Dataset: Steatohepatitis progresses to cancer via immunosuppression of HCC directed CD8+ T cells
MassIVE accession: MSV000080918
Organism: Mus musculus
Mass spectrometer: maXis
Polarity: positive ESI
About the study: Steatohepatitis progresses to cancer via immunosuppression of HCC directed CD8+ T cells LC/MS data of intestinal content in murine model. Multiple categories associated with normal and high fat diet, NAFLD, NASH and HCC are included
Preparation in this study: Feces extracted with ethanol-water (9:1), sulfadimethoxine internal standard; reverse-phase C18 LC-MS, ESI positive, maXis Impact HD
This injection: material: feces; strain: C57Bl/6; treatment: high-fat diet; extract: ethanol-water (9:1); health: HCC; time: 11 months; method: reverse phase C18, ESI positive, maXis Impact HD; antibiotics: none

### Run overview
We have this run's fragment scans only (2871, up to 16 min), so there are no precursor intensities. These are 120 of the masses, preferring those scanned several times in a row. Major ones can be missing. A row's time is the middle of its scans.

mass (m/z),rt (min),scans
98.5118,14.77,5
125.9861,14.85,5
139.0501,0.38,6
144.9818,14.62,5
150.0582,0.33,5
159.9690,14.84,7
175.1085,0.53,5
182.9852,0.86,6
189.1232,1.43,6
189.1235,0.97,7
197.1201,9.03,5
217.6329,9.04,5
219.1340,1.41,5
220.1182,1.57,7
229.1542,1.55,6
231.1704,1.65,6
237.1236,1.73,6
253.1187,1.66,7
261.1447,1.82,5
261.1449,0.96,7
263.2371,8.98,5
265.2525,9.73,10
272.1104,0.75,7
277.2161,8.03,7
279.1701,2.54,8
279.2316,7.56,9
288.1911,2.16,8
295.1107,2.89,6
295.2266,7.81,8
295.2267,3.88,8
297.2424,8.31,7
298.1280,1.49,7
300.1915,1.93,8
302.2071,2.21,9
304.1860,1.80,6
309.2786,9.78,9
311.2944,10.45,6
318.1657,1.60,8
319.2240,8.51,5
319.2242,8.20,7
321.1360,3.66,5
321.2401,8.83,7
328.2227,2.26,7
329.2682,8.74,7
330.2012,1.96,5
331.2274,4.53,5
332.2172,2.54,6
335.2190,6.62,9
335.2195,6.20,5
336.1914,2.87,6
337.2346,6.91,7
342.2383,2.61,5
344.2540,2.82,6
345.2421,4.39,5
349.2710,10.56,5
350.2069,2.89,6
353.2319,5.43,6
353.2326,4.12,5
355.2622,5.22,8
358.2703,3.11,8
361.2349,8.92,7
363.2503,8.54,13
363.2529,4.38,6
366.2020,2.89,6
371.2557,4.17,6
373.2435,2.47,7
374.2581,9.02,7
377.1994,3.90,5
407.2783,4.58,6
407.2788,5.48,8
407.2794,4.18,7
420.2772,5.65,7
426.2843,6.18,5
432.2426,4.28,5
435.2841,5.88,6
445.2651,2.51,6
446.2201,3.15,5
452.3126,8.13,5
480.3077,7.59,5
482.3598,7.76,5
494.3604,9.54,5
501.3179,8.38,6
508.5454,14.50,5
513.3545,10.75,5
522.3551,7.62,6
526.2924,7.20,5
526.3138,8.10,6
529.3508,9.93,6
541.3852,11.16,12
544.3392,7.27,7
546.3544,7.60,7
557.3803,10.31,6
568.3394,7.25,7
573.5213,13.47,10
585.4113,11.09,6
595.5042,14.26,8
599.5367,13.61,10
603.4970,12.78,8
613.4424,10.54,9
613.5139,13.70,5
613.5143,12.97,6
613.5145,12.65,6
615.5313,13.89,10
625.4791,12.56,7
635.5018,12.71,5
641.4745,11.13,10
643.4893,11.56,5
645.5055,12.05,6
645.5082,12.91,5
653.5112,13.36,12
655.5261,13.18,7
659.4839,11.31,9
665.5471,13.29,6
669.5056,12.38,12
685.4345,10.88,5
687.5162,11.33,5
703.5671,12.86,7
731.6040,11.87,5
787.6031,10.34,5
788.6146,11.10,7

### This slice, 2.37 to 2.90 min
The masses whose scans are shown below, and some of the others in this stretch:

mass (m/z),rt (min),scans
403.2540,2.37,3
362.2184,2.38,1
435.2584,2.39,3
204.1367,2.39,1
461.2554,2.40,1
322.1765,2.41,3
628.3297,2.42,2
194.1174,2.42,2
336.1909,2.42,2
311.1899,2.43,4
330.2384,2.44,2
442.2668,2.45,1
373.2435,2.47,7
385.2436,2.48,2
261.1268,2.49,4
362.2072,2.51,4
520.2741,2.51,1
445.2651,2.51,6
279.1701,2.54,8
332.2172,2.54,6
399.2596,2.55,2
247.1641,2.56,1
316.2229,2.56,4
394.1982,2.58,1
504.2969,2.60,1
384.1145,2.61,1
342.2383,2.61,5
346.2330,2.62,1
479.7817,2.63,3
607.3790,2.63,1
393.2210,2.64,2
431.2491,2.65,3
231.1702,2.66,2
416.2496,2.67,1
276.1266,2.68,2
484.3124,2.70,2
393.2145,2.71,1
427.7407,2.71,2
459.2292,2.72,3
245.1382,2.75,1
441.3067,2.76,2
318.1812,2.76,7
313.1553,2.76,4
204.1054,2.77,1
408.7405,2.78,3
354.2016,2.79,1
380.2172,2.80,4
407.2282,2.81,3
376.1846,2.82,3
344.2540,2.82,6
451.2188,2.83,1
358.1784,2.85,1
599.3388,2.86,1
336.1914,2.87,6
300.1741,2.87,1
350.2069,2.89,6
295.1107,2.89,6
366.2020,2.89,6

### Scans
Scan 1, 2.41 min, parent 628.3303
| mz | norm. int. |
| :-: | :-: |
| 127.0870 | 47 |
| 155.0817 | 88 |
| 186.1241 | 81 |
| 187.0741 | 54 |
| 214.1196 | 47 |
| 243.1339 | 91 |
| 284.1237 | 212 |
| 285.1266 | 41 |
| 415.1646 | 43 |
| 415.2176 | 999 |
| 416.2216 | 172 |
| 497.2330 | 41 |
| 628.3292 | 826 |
Ion C27H46N7O10+, likely [M+H]+ of C27H45N7O10; structure open. Confidence 0.98.
Chance of each structure for C27H45N7O10 [M+H]+:
- CCC(C)C(NC(=O)C(CCC(=O)O)NC(=O)CNC(=O)C1CCCN1C(=O)C(NC(=O)C(N)CC(N)=O)C(C)C)C(=O)O (in silico): 0.08
- CC(C)CC(NC(=O)C(CCC(=O)O)NC(=O)CNC(=O)C1CCCN1C(=O)C(NC(=O)C(N)CC(N)=O)C(C)C)C(=O)O (in silico): 0.03
- none of these: 0.89
Fragment ions:
- m/z 628.3292 C27H46N7O10+ (precursor)
- m/z 497.2330 C21H33N6O8+
- m/z 415.2176 C18H31N4O7+
- m/z 187.0741 C12H11O2+
- m/z 186.1241 C8H16N3O2+
- m/z 155.0817 C7H11N2O2+
- m/z 127.0870 C6H11N2O+

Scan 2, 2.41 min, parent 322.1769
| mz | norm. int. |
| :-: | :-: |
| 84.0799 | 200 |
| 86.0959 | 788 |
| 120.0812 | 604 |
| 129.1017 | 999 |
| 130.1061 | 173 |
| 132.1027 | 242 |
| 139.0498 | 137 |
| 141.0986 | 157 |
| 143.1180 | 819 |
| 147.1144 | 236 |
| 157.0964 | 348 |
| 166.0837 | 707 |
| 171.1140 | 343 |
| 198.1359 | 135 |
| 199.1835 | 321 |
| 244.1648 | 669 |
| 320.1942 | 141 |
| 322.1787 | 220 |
Ion C16H24N3O4+, likely [M+H]+ of C16H23N3O4; structure open. Confidence 0.95.
Fragment ions:
- m/z 322.1787 C16H24N3O4+ (precursor)
- m/z 157.0964 C7H13N2O2+
- m/z 143.1180 C7H15N2O+
- m/z 139.0498 C6H7N2O2+
- m/z 129.1017 C6H13N2O+
- m/z 120.0812 C8H10N+
- m/z 86.0959 C5H12N+
- m/z 84.0799 C5H10N+

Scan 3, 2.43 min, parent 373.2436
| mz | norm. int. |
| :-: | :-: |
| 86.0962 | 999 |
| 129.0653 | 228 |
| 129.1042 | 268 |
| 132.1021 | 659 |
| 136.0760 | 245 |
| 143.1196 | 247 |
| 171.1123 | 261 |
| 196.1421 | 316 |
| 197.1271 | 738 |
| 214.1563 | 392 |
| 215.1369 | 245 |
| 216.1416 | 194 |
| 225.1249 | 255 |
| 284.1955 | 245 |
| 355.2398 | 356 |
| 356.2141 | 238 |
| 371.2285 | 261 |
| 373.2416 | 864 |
Ion C17H33N4O5+, likely [M+H]+ of C17H32N4O5; structure open. Confidence 0.94.
Chance of each structure for C17H32N4O5 [M+H]+:
- Gln-Leu-Leu, CC(C)CC(NC(=O)C(CC(C)C)NC(=O)C(N)CCC(N)=O)C(=O)O: 0.06
- Gln-Ile-Leu, CCC(C)C(NC(=O)C(N)CCC(N)=O)C(=O)NC(CC(C)C)C(=O)O: 0.04
- Gln-Leu-Ile, CCC(C)C(NC(=O)C(CC(C)C)NC(=O)C(N)CCC(N)=O)C(=O)O: 0.03
- none of these: 0.87
Fragment ions:
- m/z 373.2416 C17H33N4O5+ (precursor)
- m/z 284.1955 C14H26N3O3+ (C3H7NO2 lost)
- m/z 225.1249 C14H15N3+•
- m/z 197.1271 C10H17N2O2+
- m/z 171.1123 C8H15N2O2+
- m/z 136.0760 C8H10NO+
- m/z 132.1021 C6H14NO2+
- m/z 129.0653 C5H9N2O2+
- m/z 86.0962 C5H12N+

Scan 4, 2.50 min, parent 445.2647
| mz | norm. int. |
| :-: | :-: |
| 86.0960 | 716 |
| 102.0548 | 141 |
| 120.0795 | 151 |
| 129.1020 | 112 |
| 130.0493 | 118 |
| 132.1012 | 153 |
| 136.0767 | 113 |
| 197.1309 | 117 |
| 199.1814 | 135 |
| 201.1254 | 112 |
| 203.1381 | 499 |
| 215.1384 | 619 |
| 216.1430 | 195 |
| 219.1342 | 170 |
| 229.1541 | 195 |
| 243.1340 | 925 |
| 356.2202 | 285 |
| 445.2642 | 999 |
Ion C20H37N4O7+, likely [M+H]+ of C20H36N4O7; structure open. Confidence 0.94.
Fragment ions:
- m/z 445.2642 C20H37N4O7+ (precursor)
- m/z 356.2202 C20H28N4O2+•
- m/z 243.1340 C11H19N2O4+
- m/z 229.1541 C11H21N2O3+
- m/z 219.1342 C9H19N2O4+
- m/z 215.1384 C10H19N2O3+
- m/z 203.1381 C9H19N2O3+
- m/z 201.1254 C12H15N3+•
- m/z 132.1012 C6H14NO2+
- m/z 130.0493 C5H8NO3+
- m/z 129.1020 C6H13N2O+
- m/z 120.0795 C8H10N+
- m/z 102.0548 C4H8NO2+
- m/z 86.0960 C5H12N+

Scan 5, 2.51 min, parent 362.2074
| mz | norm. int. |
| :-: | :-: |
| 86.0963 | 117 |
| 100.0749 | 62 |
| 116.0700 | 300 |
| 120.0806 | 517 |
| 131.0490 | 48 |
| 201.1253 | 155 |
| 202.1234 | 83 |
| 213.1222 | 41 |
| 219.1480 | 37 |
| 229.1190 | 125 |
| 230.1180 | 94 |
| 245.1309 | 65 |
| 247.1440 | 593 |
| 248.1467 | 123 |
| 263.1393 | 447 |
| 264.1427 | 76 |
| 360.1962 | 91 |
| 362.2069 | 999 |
Ion C19H28N3O4+, likely [M+H]+ of C19H27N3O4; structure open. Confidence 0.98. Likely class: Carboxylic acids and derivatives.
Fragment ions:
- m/z 362.2069 C19H28N3O4+ (precursor)
- m/z 263.1393 C14H19N2O3+ (C5H9NO lost)
- m/z 247.1440 C14H19N2O2+
- m/z 219.1480 C13H19N2O+
- m/z 213.1222 C10H17N2O3+
- m/z 201.1253 C12H15N3+•
- m/z 131.0490 C9H7O+
- m/z 120.0806 C8H10N+
- m/z 116.0700 C5H10NO2+
- m/z 100.0749 C5H10NO+
- m/z 86.0963 C5H12N+

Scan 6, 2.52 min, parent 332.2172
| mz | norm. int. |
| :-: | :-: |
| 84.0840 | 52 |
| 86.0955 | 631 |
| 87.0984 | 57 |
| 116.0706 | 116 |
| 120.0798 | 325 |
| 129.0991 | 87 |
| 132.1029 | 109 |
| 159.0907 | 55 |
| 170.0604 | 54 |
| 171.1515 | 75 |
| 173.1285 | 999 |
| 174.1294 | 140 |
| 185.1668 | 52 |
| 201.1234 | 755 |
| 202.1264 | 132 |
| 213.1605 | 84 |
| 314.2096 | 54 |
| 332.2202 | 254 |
Ion C15H30N3O5+, likely [M+H]+ of C15H29N3O5; structure open. Confidence 0.96. Likely class: Carboxylic acids and derivatives.
Chance of each structure for C15H29N3O5 [M+H]+:
- Ser-Leu-Leu, CC(C)CC(NC(=O)C(CC(C)C)NC(=O)C(N)CO)C(=O)O: 0.23
- Ser-Leu-Ile, CCC(C)C(NC(=O)C(CC(C)C)NC(=O)C(N)CO)C(=O)O: 0.09
- Ser-Ile-Leu, CCC(C)C(NC(=O)C(N)CO)C(=O)NC(CC(C)C)C(=O)O: 0.07
- Ser-Ile-Ile, CCC(C)C(NC(=O)C(NC(=O)C(N)CO)C(C)CC)C(=O)O: 0.05
- none of these: 0.56
Fragment ions:
- m/z 332.2202 C15H30N3O5+ (precursor)
- m/z 201.1234 C9H17N2O3+
- m/z 173.1285 C8H17N2O2+
- m/z 170.0604 C11H8NO+
- m/z 159.0907 C10H11N2+
- m/z 120.0798 C8H10N+
- m/z 116.0706 C5H10NO2+
- m/z 86.0955 C5H12N+

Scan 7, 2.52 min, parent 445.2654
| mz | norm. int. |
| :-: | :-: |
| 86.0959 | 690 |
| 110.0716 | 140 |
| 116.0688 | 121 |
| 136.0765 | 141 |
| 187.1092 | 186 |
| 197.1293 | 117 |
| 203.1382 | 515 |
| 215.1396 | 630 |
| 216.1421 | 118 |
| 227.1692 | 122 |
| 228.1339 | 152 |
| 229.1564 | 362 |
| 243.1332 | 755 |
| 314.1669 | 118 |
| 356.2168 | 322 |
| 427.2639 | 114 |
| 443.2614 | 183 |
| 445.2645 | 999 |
Ion C20H37N4O7+, likely [M+H]+ of C20H36N4O7; structure open. Confidence 0.94.
Fragment ions:
- m/z 445.2645 C20H37N4O7+ (precursor)
- m/z 356.2168 C17H30N3O5+ (C3H7NO2 lost)
- m/z 243.1332 C11H19N2O4+
- m/z 229.1564 C14H19N3+•
- m/z 228.1339 C10H18N3O3+
- m/z 203.1382 C9H19N2O3+
- m/z 187.1092 C11H13N3+•
- m/z 110.0716 C5H8N3+
- m/z 86.0959 C5H12N+

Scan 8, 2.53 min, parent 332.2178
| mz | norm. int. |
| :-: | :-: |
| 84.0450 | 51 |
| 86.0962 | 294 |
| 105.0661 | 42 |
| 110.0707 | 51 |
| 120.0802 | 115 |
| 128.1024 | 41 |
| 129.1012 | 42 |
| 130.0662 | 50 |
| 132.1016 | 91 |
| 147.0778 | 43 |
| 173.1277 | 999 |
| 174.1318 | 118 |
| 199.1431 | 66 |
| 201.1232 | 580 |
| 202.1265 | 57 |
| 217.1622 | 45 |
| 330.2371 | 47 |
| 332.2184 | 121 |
Ion C15H30N3O5+, likely [M+H]+ of C15H29N3O5; structure open. Confidence 0.96. Likely class: Carboxylic acids and derivatives.
Chance of each structure for C15H29N3O5 [M+H]+:
- Ser-Leu-Leu, CC(C)CC(NC(=O)C(CC(C)C)NC(=O)C(N)CO)C(=O)O: 0.23
- Ser-Leu-Ile, CCC(C)C(NC(=O)C(CC(C)C)NC(=O)C(N)CO)C(=O)O: 0.09
- Ser-Ile-Leu, CCC(C)C(NC(=O)C(N)CO)C(=O)NC(CC(C)C)C(=O)O: 0.07
- Ser-Ile-Ile, CCC(C)C(NC(=O)C(NC(=O)C(N)CO)C(C)CC)C(=O)O: 0.05
- none of these: 0.56
Fragment ions:
- m/z 332.2184 C15H30N3O5+ (precursor)
- m/z 201.1232 C9H17N2O3+
- m/z 199.1431 C10H19N2O2+
- m/z 173.1277 C8H17N2O2+
- m/z 132.1016 C6H14NO2+
- m/z 129.1012 C6H13N2O+
- m/z 120.0802 C8H10N+
- m/z 110.0707 C5H8N3+
- m/z 105.0661 C3H9N2O2+
- m/z 86.0962 C5H12N+
- m/z 84.0450 C4H6NO+

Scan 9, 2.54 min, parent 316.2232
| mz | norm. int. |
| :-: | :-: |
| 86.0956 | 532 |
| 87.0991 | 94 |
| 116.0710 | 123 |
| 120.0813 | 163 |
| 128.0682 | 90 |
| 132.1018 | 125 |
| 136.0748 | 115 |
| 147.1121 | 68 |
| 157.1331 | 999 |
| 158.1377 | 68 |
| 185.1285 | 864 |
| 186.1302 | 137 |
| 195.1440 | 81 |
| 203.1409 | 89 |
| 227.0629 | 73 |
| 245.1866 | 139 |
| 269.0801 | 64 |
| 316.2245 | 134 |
Ion C15H30N3O4+, likely [M+H]+ of C15H29N3O4; structure open. Confidence 0.95.
Fragment ions:
- m/z 316.2245 C15H30N3O4+ (precursor)
- m/z 185.1285 C9H17N2O2+
- m/z 157.1331 C8H17N2O+
- m/z 147.1121 C6H15N2O2+
- m/z 136.0748 C8H10NO+
- m/z 132.1018 C6H14NO2+
- m/z 120.0813 C8H10N+
- m/z 116.0710 C5H10NO2+
- m/z 86.0956 C5H12N+

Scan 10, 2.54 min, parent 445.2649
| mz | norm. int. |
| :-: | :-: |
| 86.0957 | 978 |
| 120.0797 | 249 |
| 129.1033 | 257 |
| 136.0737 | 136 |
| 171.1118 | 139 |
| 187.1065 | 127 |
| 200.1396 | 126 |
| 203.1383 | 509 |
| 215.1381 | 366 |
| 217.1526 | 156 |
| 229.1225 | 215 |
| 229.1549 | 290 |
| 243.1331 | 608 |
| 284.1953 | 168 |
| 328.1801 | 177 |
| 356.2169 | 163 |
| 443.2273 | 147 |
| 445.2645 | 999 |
Ion C20H37N4O7+, likely [M+H]+ of C20H36N4O7; structure open. Confidence 0.92.
Fragment ions:
- m/z 445.2645 C20H37N4O7+ (precursor)
- m/z 356.2169 C17H30N3O5+ (C3H7NO2 lost)
- m/z 284.1953 C14H26N3O3+
- m/z 243.1331 C11H19N2O4+
- m/z 229.1549 C11H21N2O3+
- m/z 229.1225 C15H17O2+
- m/z 215.1381 C10H19N2O3+
- m/z 203.1383 C9H19N2O3+
- m/z 200.1396 C9H18N3O2+
- m/z 187.1065 C8H15N2O3+
- m/z 171.1118 C8H15N2O2+
- m/z 136.0737 C6H8N4+•
- m/z 120.0797 C8H10N+
- m/z 86.0957 C5H12N+

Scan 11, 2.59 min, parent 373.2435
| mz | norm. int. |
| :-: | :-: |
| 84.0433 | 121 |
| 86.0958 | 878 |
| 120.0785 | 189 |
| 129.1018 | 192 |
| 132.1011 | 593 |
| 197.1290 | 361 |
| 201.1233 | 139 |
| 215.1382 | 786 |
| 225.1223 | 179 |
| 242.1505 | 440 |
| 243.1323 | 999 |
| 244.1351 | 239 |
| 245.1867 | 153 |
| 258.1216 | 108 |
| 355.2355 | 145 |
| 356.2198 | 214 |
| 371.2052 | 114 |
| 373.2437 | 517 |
Ion C17H33N4O5+, likely [M+H]+ of C17H32N4O5; structure open. Confidence 0.96.
Fragment ions:
- m/z 373.2437 C17H33N4O5+ (precursor)
- m/z 243.1323 C11H19N2O4+
- m/z 225.1223 C11H17N2O3+
- m/z 215.1382 C10H19N2O3+
- m/z 201.1233 C9H17N2O3+
- m/z 132.1011 C6H14NO2+
- m/z 129.1018 C6H13N2O+
- m/z 86.0958 C5H12N+
- m/z 84.0433 C4H6NO+

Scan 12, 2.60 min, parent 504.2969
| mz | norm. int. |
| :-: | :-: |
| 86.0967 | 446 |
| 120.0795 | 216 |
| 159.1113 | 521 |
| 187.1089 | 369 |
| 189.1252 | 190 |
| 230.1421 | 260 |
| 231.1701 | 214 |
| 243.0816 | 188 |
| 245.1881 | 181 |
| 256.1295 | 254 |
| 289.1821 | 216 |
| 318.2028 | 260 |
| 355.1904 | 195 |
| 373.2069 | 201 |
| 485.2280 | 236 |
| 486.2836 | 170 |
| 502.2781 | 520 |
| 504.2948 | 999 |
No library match. No formula scored well. By mass alone: 86.0967 C5H12N+. Commonly read as 86.0967 (leucine or isoleucine immonium), though other structures fit.

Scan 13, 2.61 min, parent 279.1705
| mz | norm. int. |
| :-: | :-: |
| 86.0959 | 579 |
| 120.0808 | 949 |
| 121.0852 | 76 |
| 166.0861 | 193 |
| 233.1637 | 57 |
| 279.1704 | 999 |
Level 3: C15H22N2O3 | [M+H]+ | H-Leu-Phe-OH or isomer | CC(C)CC(N)C(=O)NC(Cc1ccccc1)C(=O)O The spectrum does not separate it from Phenylalanylisoleucine (CCC(C)C(NC(=O)C(N)Cc1ccccc1)C(=O)O). Belongs to Organic acids and derivatives > Carboxylic acids and derivatives.
Fragment ions:
- m/z 279.1704 C15H23N2O3+ (precursor)
- m/z 166.0861 C9H12NO2+
- m/z 120.0808 C8H10N+
- m/z 86.0959 C5H12N+

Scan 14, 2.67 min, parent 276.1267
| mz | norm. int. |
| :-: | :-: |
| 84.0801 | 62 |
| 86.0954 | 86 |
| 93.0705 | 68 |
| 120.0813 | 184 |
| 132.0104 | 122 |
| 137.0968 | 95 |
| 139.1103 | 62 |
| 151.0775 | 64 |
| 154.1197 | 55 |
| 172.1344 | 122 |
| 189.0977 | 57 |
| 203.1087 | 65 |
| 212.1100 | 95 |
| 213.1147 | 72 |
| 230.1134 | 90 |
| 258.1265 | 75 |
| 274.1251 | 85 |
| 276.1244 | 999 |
Best ion formula, uncertain: C12H22NO4S+. A better scan would help confirm this.

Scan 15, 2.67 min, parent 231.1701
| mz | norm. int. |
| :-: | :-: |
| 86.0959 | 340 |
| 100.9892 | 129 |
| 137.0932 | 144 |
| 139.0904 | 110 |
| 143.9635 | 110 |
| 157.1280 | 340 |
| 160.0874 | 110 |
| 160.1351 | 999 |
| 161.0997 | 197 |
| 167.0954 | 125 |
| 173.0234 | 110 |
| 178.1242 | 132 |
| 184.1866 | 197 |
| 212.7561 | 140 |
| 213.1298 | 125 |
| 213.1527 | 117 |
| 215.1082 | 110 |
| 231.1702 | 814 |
Ion formula C11H23N2O3+; adduct and structure open. A better scan would help confirm this. Much of the strong signal is not assigned to this ion.

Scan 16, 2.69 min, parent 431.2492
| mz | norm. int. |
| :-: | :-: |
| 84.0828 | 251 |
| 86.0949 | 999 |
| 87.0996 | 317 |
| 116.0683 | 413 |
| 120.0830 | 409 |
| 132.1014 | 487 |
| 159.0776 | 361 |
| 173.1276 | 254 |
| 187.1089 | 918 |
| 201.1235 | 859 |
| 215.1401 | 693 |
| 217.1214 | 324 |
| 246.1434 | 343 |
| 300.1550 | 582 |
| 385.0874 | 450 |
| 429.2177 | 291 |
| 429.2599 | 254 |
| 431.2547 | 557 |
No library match. No formula scored well. By mass alone: 132.1014 C6H14NO2+.

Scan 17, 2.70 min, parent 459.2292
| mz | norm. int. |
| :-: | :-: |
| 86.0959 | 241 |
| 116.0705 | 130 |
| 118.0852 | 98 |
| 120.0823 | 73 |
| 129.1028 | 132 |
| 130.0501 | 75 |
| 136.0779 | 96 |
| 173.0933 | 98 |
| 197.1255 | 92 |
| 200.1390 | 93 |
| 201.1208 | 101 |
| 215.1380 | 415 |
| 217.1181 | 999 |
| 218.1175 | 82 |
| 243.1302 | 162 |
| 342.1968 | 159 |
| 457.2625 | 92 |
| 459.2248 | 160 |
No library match. No formula scored well. By mass alone: 130.0501 C5H8NO3+, 118.0852 C5H12NO2+, 116.0705 C5H10NO2+, 86.0959 C5H12N+.

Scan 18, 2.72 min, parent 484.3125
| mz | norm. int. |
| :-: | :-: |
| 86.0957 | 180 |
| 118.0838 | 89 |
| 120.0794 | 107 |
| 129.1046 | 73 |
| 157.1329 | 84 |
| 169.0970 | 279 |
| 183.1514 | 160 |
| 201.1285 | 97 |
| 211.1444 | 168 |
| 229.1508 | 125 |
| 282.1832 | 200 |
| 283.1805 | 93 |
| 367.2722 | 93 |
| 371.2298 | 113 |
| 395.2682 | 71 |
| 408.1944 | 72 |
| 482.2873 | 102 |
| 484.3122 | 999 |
Ion C23H42N5O6+, likely [M+H]+ of C23H41N5O6; structure open. Confidence 0.89. Likely class: Polypeptides. A better scan would help confirm this.
Fragment ions:
- m/z 484.3122 C23H42N5O6+ (precursor)
- m/z 395.2682 C23H33N5O+•
- m/z 211.1444 C11H19N2O2+
- m/z 169.0970 C8H13N2O2+
- m/z 157.1329 C8H17N2O+
- m/z 86.0957 C5H12N+

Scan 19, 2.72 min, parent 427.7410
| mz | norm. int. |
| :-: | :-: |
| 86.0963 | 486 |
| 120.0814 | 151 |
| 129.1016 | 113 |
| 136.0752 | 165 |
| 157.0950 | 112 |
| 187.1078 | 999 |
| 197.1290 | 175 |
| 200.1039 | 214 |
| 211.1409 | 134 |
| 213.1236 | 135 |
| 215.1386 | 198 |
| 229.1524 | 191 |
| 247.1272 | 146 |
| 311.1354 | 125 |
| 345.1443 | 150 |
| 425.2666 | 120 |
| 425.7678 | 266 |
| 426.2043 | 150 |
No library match. No formula scored well. By mass alone: 136.0752 C8H10NO+, 86.0963 C5H12N+. Commonly read as 136.0752 (tyrosine immonium), 86.0963 (leucine or isoleucine immonium), though other structures fit.

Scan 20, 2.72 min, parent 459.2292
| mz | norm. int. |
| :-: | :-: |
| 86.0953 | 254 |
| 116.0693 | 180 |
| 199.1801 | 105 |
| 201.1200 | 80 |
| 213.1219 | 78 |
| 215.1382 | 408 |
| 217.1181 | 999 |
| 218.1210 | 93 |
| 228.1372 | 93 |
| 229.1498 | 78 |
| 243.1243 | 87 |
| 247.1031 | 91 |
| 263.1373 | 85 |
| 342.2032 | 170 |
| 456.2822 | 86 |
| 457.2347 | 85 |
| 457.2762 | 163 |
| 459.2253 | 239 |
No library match. No formula scored well.

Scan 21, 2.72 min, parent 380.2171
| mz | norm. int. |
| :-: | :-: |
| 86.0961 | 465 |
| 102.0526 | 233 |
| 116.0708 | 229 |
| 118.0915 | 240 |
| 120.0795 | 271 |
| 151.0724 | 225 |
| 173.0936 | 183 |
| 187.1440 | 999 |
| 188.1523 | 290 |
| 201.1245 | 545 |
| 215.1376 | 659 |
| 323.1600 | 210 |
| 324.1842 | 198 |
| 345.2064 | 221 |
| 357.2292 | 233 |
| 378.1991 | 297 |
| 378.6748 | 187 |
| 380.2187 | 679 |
Ion C19H30N3O5+, likely [M+H]+ of C19H29N3O5; structure open. Confidence 0.92. Likely class: Polypeptides. A better scan would help confirm this.
Fragment ions:
- m/z 380.2187 C19H30N3O5+ (precursor)
- m/z 323.1600 C16H23N2O5+ (C3H7N lost)
- m/z 215.1376 C10H19N2O3+
- m/z 201.1245 C12H15N3+•
- m/z 187.1440 C9H19N2O2+
- m/z 173.0936 C10H11N3+•
- m/z 120.0795 C8H10N+
- m/z 116.0708 C5H10NO2+
- m/z 86.0961 C5H12N+

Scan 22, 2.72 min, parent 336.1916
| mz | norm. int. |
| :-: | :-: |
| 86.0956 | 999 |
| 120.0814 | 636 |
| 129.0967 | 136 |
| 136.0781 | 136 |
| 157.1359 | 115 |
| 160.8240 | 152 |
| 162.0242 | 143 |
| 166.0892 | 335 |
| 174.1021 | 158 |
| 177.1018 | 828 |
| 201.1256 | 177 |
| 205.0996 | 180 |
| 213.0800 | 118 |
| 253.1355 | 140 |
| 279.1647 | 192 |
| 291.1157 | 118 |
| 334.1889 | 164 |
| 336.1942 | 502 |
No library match. No formula scored well. By mass alone: 174.1021 C10H12N3+, 86.0956 C5H12N+. Commonly read as 86.0956 (leucine or isoleucine immonium), though other structures fit.

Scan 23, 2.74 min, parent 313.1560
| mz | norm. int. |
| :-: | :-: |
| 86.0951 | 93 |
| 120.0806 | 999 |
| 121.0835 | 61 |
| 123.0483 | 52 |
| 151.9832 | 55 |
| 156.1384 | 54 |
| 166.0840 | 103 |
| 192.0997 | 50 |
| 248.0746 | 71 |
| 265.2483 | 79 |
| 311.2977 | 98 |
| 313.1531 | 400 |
Tentatively Phe-Phe, NC(Cc1ccccc1)C(=O)NC(Cc1ccccc1)C(=O)O or a related isomer (C18H20N2O3, [M+H]+). A better scan would help confirm this. Confidence 0.52.
Chance of each structure for C18H20N2O3 [M+H]+:
- Phe-Phe, NC(Cc1ccccc1)C(=O)NC(Cc1ccccc1)C(=O)O: 0.32
- none of these: 0.68
Fragment ions:
- m/z 313.1531 C18H21N2O3+ (precursor)
- m/z 120.0806 C8H10N+

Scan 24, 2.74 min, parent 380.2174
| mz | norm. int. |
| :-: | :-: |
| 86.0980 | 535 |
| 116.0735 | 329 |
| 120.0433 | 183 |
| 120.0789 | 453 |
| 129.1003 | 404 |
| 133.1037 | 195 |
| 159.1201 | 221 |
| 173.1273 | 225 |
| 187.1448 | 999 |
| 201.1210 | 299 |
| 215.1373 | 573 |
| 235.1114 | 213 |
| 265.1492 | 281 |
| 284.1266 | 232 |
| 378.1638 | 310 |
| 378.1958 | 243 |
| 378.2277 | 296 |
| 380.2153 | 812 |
Best ion formula, uncertain: C19H30N3O5+.

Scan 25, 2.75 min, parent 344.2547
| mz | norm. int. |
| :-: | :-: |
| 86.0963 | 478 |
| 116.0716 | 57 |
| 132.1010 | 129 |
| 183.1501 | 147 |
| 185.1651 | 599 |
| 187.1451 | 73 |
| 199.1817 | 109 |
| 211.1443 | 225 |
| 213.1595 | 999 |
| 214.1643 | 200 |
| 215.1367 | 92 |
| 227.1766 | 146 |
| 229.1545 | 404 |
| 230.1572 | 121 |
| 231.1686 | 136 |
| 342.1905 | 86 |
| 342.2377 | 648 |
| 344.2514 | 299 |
Ion C17H34N3O4+, likely [M+H]+ of C17H33N3O4; structure open. Confidence 0.98.
Fragment ions:
- m/z 344.2514 C17H34N3O4+ (precursor)
- m/z 231.1686 C11H23N2O3+
- m/z 229.1545 C11H21N2O3+
- m/z 213.1595 C11H21N2O2+
- m/z 211.1443 C11H19N2O2+
- m/z 185.1651 C10H21N2O+
- m/z 132.1010 C6H14NO2+
- m/z 86.0963 C5H12N+

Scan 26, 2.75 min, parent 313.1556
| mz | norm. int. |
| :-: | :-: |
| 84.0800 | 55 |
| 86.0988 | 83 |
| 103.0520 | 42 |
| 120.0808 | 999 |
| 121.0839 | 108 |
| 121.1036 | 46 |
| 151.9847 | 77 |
Tentatively Phe-Phe, NC(Cc1ccccc1)C(=O)NC(Cc1ccccc1)C(=O)O or a related isomer (C18H20N2O3, [M+H]+). A better scan would help confirm this. Confidence 0.52.
Chance of each structure for C18H20N2O3 [M+H]+:
- Phe-Phe, NC(Cc1ccccc1)C(=O)NC(Cc1ccccc1)C(=O)O: 0.32
- none of these: 0.68
Fragment ions:
- m/z 120.0808 C8H10N+
- m/z 84.0800 C5H10N+

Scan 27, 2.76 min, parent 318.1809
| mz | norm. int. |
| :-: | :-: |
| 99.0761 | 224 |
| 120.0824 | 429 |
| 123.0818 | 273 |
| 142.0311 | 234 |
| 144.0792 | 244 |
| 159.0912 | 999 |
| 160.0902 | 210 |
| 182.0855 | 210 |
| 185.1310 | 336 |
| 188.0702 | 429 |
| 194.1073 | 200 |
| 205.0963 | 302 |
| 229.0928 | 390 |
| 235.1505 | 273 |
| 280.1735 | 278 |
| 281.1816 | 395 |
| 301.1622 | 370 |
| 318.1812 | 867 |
Best ion formula, uncertain: C17H24N3O3+.

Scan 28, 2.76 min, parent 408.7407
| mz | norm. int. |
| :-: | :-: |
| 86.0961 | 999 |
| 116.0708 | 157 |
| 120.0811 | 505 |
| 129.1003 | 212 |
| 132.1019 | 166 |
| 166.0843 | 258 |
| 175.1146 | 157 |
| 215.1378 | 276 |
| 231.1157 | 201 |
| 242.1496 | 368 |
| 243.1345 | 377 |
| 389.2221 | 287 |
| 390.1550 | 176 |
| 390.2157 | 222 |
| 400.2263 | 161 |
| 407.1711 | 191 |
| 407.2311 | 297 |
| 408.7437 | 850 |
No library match. No formula scored well. By mass alone: 132.1019 C6H14NO2+, 120.0811 C8H10N+, 116.0708 C5H10NO2+, 86.0961 C5H12N+. Commonly read as 120.0811 (phenylalanine immonium), 86.0961 (leucine or isoleucine immonium), though other structures fit.

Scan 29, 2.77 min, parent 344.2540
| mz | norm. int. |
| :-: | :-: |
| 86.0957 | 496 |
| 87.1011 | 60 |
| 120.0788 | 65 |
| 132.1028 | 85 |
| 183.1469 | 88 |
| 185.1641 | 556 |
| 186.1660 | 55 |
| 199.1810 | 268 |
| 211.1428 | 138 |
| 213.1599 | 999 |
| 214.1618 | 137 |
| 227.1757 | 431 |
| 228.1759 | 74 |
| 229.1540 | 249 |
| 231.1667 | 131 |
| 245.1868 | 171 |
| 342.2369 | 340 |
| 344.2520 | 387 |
Tentatively Ile-Val-Leu, CCC(C)C(N)C(=O)NC(C(=O)NC(CC(C)C)C(=O)O)C(C)C or a related isomer (C17H33N3O4, [M+H]+). Confidence 0.50. Likely class: Polypeptides.
Fragment ions:
- m/z 344.2520 C17H34N3O4+ (precursor)
- m/z 245.1868 C15H23N3+•
- m/z 229.1540 C11H21N2O3+
- m/z 227.1757 C12H23N2O2+
- m/z 213.1599 C11H21N2O2+
- m/z 211.1428 C11H19N2O2+
- m/z 185.1641 C10H21N2O+
- m/z 86.0957 C5H12N+

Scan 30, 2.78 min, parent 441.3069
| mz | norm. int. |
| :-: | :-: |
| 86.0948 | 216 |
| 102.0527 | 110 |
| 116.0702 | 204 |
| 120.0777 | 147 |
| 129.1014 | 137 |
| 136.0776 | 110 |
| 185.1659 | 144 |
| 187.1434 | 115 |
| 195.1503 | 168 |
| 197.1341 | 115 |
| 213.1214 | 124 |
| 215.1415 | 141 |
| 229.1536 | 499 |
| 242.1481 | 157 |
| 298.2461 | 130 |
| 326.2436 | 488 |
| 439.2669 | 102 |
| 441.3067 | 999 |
Best ion formula, uncertain: C22H41N4O5+. Confidence 0.59.
Fragment ions:
- m/z 441.3067 C22H41N4O5+ (precursor)
- m/z 326.2436 C17H32N3O3+
- m/z 242.1481 C11H20N3O3+
- m/z 229.1536 C11H21N2O3+
- m/z 187.1434 C9H19N2O2+
- m/z 129.1014 C6H13N2O+
- m/z 116.0702 C5H10NO2+

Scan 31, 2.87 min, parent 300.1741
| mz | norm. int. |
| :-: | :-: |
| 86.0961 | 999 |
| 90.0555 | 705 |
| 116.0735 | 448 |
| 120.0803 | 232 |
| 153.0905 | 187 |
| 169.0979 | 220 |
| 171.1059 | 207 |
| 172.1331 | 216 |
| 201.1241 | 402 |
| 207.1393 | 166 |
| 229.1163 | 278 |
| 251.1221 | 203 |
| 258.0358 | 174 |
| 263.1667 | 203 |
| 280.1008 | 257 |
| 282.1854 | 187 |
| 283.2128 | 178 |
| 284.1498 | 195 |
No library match. No formula scored well. By mass alone: 172.1331 C9H18NO2+, 120.0803 C8H10N+, 86.0961 C5H12N+. Commonly read as 120.0803 (phenylalanine immonium), 86.0961 (leucine or isoleucine immonium), though other structures fit.

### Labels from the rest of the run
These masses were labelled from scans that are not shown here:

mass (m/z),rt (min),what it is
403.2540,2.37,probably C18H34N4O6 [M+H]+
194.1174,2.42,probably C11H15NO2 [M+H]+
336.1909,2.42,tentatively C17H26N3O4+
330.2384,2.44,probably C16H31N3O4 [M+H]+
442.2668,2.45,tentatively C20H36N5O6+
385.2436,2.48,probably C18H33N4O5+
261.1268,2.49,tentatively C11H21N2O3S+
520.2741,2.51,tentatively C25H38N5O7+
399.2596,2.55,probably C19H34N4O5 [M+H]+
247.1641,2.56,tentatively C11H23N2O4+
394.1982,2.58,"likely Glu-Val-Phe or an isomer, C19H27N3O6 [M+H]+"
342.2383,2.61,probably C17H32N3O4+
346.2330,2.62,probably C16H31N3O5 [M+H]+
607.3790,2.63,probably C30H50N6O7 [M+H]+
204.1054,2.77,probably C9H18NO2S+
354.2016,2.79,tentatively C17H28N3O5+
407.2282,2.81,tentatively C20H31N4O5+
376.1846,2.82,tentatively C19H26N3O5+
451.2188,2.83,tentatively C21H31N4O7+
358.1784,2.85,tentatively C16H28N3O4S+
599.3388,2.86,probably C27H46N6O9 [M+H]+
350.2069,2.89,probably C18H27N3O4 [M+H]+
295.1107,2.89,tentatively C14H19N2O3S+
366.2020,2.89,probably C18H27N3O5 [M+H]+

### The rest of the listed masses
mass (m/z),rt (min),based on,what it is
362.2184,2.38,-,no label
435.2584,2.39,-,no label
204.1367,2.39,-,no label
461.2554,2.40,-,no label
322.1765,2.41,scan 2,probably C16H23N3O4 [M+H]+
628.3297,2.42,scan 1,probably C27H45N7O10 [M+H]+
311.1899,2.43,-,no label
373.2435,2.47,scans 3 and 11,probably C17H32N4O5 [M+H]+
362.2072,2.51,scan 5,probably C19H27N3O4 [M+H]+
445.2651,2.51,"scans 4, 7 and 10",probably C20H36N4O7 [M+H]+
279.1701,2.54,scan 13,"tentatively H-Leu-Phe-OH or an isomer, C15H22N2O3 [M+H]+"
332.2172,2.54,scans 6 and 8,probably C15H29N3O5 [M+H]+
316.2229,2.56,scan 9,probably C15H29N3O4 [M+H]+
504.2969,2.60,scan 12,no label
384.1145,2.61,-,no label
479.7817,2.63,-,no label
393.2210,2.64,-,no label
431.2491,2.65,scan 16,no label
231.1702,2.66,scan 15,probably C11H23N2O3+ (the spectrum may be mixed)
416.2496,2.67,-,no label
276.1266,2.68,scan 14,tentatively C12H22NO4S+
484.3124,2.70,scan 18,probably C23H41N5O6 [M+H]+
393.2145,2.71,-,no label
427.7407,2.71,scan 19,no label
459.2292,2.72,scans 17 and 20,no label
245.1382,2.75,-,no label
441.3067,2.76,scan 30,tentatively C22H41N4O5+
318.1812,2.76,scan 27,tentatively C17H24N3O3+
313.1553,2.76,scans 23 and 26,"tentatively Phe-Phe or an isomer, C18H20N2O3 [M+H]+"
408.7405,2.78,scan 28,no label
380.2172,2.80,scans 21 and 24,probably C19H29N3O5 [M+H]+
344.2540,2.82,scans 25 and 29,"tentatively Ile-Val-Leu or an isomer, C17H33N3O4 [M+H]+"
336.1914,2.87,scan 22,no label
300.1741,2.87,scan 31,no label